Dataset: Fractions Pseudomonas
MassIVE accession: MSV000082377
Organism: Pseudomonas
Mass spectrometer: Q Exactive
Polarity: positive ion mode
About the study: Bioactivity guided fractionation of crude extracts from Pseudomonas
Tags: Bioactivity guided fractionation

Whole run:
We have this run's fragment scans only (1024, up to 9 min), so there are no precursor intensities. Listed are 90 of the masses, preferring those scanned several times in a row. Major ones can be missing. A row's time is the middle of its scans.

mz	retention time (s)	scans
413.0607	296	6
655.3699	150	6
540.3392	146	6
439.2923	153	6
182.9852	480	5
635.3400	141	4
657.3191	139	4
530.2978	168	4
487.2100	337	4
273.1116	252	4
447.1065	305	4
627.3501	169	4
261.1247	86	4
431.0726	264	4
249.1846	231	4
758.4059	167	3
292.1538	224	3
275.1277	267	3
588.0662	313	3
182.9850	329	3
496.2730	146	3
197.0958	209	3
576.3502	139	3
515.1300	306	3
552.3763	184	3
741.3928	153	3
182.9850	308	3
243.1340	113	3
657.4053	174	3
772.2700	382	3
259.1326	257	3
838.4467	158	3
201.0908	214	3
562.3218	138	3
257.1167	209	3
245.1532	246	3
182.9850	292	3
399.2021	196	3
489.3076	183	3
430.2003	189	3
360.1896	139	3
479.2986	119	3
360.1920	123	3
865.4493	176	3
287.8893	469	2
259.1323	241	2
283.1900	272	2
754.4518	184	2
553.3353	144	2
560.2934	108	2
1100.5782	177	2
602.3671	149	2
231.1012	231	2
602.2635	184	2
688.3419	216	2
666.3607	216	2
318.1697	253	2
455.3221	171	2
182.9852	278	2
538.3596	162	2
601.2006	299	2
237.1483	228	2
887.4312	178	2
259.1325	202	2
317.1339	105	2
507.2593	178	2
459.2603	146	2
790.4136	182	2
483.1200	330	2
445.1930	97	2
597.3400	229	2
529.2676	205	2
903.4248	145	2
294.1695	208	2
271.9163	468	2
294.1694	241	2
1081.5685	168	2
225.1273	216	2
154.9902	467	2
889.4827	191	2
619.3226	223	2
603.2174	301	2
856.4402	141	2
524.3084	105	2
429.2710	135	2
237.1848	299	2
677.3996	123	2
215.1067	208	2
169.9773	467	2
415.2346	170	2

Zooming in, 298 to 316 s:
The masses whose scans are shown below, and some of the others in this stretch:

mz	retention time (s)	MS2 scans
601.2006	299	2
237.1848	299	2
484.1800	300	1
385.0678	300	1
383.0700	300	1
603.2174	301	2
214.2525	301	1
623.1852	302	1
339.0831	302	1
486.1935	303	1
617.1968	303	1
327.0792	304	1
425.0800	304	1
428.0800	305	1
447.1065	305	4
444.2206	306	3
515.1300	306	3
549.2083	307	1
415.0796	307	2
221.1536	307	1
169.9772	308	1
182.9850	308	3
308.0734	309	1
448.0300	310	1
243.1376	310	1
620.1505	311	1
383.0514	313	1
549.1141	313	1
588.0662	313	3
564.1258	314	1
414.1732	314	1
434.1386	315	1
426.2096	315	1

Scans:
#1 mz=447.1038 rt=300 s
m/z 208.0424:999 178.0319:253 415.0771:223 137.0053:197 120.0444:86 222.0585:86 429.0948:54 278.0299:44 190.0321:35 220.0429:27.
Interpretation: C21H23N2O5S2+; most likely C21H22N2O5S2 as [M+H]+. No structure assigned.
Peak formulas, by exact mass:
- 120.0444: C7H6NO+
- 137.0053: C7H5OS+
- 178.0319: C9H8NOS+
- 208.0424: C10H10NO2S+
- 222.0585: C11H12NO2S+
- 278.0299: C13H12NO2S2+
- 415.0771: C20H19N2O4S2+ (CH4O lost)
- 429.0948: C21H21N2O4S2+ (H2O lost)

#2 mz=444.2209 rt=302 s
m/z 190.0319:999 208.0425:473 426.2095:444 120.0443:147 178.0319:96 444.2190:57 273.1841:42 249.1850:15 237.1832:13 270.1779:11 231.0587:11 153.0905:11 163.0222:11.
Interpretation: C25H34NO4S+; most likely C25H33NO4S as [M+H]+. No structure assigned.
Peak formulas, by exact mass:
- 120.0443: C7H6NO+
- 178.0319: C9H8NOS+
- 190.0319: C10H8NOS+
- 208.0425: C10H10NO2S+
- 273.1841: C18H25O2+
- 426.2095: C25H32NO3S+ (H2O lost)
- 444.2190: precursor

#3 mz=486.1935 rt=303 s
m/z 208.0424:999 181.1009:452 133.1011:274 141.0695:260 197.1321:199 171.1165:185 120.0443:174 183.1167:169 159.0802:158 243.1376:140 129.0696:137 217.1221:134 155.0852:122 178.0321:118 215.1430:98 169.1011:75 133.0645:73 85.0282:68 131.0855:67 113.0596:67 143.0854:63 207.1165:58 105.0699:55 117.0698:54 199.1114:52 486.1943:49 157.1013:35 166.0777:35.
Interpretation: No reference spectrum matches. Tentative formulas, best first: C26H32NO6S+, score 0.47; C20H33NNaO11+, score 0.16. Fragments with one fitting formula: 171.1165 C13H15+, 169.1011 C13H13+, 155.0852 C12H11+, 143.0854 C11H11+, 141.0695 C11H9+, 133.1011 C10H13+, 131.0855 C10H11+, 129.0696 C10H9+, 117.0698 C9H9+, 105.0699 C8H9+, 85.0282 C4H5O2+.

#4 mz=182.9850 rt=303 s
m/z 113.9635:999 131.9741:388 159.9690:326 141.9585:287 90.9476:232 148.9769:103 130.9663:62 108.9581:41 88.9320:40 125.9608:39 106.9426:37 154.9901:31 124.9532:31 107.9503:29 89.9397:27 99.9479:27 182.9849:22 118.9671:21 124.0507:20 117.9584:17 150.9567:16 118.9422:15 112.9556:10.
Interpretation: Probably not a sample metabolite as such: iron adduct ion, FeC5H7N2O2+.

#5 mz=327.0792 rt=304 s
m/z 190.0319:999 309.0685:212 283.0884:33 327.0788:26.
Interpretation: C17H15N2O3S+; most likely C17H14N2O3S as [M+H]+. No structure assigned.
Peak formulas, by exact mass:
- 190.0319: C10H8NOS+
- 309.0685: C17H13N2O2S+ (H2O lost)
- 327.0788: precursor

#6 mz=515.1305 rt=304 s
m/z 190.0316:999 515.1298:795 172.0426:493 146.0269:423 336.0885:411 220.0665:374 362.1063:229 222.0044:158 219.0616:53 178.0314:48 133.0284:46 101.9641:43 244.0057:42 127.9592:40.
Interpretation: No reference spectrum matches. Tentative formulas, best first: C25H27N2O6S2+, score 0.20.

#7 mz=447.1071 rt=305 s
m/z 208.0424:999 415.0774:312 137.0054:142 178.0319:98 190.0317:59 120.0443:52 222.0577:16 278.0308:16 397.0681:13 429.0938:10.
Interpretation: C21H23N2O5S2+; most likely C21H22N2O5S2 as [M+H]+. No structure assigned.
Peak formulas, by exact mass:
- 120.0443: C7H6NO+
- 137.0054: C7H5OS+
- 178.0319: C9H8NOS+
- 190.0317: C10H8NOS+
- 208.0424: C10H10NO2S+
- 415.0774: C20H19N2O4S2+ (CH4O lost)

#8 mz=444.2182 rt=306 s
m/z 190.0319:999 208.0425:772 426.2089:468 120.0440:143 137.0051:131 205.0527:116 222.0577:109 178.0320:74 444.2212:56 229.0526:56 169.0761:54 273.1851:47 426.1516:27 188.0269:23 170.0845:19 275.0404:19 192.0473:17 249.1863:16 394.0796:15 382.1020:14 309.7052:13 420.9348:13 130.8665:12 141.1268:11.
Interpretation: C25H34NO4S+; most likely C25H33NO4S as [M+H]+. No structure assigned.
Peak formulas, by exact mass:
- 120.0440: C7H6NO+
- 137.0051: C7H5OS+
- 178.0320: C9H8NOS+
- 190.0319: C10H8NOS+
- 205.0527: C8H13O4S+
- 208.0425: C10H10NO2S+
- 222.0577: C11H12NO2S+
- 229.0526: C10H13O4S+
- 273.1851: C18H25O2+
- 426.2089: C25H32NO3S+ (H2O lost)
- 444.2212: precursor

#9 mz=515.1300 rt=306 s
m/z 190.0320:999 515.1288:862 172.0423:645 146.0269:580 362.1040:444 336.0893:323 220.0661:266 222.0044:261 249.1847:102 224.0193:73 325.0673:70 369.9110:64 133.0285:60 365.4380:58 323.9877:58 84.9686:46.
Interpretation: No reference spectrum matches. Tentative formulas, best first: C25H27N2O6S2+, score 0.20.

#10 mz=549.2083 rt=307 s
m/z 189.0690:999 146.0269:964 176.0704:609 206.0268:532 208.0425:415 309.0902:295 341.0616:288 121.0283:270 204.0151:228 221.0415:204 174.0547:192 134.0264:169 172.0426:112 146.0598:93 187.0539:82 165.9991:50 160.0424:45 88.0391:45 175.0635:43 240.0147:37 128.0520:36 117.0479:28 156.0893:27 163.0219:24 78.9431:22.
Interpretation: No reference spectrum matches. Tentative formulas, best first: C27H37N2O6S2+, score 0.12.

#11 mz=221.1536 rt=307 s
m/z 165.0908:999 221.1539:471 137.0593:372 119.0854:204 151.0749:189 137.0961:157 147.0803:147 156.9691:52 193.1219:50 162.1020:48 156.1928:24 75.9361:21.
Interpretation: Tentatively 2,6-Di-tert-butyl-1,4-benzoquinone, CC(C)(C)C1=CC(=O)C=C(C(C)(C)C)C1=O (C14H20O2, [M+H]+).
Peak formulas, by exact mass:
- 119.0854: C9H11+
- 137.0593: C8H9O2+ (C6H12 lost)
- 137.0961: C9H13O+ (C5H8O lost)
- 147.0803: C10H11O+ (C4H10O lost)
- 151.0749: C9H11O2+ (C5H10 lost)
- 165.0908: C10H13O2+ (C4H8 lost)
- 193.1219: C12H17O2+ (C2H4 lost)
- 221.1539: precursor
Candidates for C14H20O2 [M+H]+, with the chance of each:
- 0.63 2,6-Di-tert-butyl-1,4-benzoquinone, CC(C)(C)C1=CC(=O)C=C(C(C)(C)C)C1=O
- 0.07 CC(C)(C)C1=CC(=O)C(C(C)(C)C)=CC1=O
- 0.06 2,2,5,7,8-Pentamethyl-6-chromanol, Cc1c(C)c2c(c(C)c1O)CCC(C)(C)O2
- 0.04 2,6-di(butan-2-yl)cyclohexa-2,5-diene-1,4-dione, CCC(C)C1=CC(=O)C=C(C(C)CC)C1=O
- 0.20 something else

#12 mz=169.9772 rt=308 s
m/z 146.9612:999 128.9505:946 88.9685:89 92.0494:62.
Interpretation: Reads as inorganic or metal-containing ion.

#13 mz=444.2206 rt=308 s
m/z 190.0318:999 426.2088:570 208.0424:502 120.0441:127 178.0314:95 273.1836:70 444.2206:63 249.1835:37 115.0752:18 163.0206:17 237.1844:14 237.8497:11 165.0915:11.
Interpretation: C25H34NO4S+; most likely C25H33NO4S as [M+H]+. No structure assigned.
Peak formulas, by exact mass:
- 120.0441: C7H6NO+
- 178.0314: C9H8NOS+
- 190.0318: C10H8NOS+
- 208.0424: C10H10NO2S+
- 273.1836: C18H25O2+
- 426.2088: C25H32NO3S+ (H2O lost)
- 444.2206: precursor

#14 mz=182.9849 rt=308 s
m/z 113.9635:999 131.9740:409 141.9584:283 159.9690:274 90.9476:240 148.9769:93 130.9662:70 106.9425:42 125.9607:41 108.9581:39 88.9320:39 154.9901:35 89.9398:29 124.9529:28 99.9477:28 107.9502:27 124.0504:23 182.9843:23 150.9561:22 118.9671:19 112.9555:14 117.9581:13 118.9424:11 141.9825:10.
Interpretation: Probably not a sample metabolite as such: iron adduct ion, FeC5H7N2O2+.

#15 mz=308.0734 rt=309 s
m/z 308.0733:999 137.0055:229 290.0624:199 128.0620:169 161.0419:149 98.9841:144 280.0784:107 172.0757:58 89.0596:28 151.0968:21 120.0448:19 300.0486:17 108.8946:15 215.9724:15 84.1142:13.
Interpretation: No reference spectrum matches. Tentative formulas, best first: C18H14NO2S+, score 0.25; C10H18N3O4S2+, score 0.13. Precursor loses H2O to 290.0624, CO to 280.0784. Fragments with one fitting formula: 89.0596 C4H9O2+.

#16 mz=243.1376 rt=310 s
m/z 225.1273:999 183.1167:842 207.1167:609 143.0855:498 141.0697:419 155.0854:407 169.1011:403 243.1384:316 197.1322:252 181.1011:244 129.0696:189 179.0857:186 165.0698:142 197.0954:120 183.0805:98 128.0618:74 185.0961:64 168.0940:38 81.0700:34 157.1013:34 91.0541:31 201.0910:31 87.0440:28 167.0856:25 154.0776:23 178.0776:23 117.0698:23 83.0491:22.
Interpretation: The ion is C16H19O2+.
Peak formulas, by exact mass:
- 129.0696: C10H9+
- 141.0697: C11H9+
- 143.0855: C11H11+
- 155.0854: C12H11+ (C4H8O2 lost)
- 165.0698: C13H9+
- 169.1011: C13H13+ (C3H6O2 lost)
- 179.0857: C14H11+
- 181.1011: C14H13+ (C2H6O2 lost)
- 183.0805: C13H11O+ (C3H8O lost)
- 183.1167: C14H15+ (C2H4O2 lost)
- 185.0961: C13H13O+ (C3H6O lost)
- 197.0954: C14H13O+ (C2H6O lost)
- 197.1322: C15H17+ (CH2O2 lost)
- 207.1167: C16H15+ (2 H2O lost)
- 225.1273: C16H17O+ (H2O lost)
- 243.1384: precursor
Candidates, with the chance of each:
- 0.21 6-[2-[(E)-3-hydroxybut-1-enyl]phenyl]hex-5-enoic acid, CC(O)C=Cc1ccccc1C=CCCCC(=O)O as [M+H-H2O]+
- 0.04 O=C1CCC2(O1)C1CCC2Cc2ccccc2C1 as [M+H]+
- 0.03 O=C(O)CCC1(O)C2CCC1Cc1ccccc1C2 as [M+H-H2O]+
- 0.72 something else

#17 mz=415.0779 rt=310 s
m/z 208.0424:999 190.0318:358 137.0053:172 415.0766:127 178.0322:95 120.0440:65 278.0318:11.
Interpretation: Best ion formula, uncertain: C20H19N2O4S2+.
Peak formulas, by exact mass:
- 120.0440: C7H6NO+
- 137.0053: C7H5OS+
- 178.0322: C9H8NOS+
- 190.0318: C10H8NOS+
- 208.0424: C10H10NO2S+
- 415.0766: precursor

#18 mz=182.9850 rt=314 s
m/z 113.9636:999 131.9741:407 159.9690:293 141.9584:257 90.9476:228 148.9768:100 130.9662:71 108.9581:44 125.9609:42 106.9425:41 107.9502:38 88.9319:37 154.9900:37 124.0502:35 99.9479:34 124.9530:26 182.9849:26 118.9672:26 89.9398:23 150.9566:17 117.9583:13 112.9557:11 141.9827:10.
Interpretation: Probably not a sample metabolite as such: iron adduct ion, FeC5H7N2O2+.

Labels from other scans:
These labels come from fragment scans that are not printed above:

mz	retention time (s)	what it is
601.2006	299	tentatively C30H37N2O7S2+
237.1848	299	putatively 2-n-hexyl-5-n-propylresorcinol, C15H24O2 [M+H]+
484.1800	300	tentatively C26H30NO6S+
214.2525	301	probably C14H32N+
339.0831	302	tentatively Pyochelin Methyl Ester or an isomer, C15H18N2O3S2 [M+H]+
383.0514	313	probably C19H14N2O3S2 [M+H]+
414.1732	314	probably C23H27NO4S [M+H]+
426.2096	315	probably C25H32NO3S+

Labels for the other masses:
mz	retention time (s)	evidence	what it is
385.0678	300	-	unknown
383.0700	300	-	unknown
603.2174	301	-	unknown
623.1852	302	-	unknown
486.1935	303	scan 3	unknown
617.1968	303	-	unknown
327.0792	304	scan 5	probably C17H14N2O3S [M+H]+
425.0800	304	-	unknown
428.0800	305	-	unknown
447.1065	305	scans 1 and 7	probably C21H22N2O5S2 [M+H]+
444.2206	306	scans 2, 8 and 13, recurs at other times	probably C25H33NO4S [M+H]+ (perhaps background, or a peak's tail)
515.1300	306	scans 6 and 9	unknown
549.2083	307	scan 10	unknown
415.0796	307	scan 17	tentatively C20H19N2O4S2+
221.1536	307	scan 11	tentatively 2,6-Di-tert-butyl-1,4-benzoquinone, C14H20O2 [M+H]+, usually a lab contaminant
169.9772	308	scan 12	probably an inorganic or metal-containing ion
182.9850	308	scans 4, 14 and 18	probably an iron adduct ion
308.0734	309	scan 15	unknown
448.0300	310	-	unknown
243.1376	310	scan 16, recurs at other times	C16H19O2+ (perhaps background, or a peak's tail)
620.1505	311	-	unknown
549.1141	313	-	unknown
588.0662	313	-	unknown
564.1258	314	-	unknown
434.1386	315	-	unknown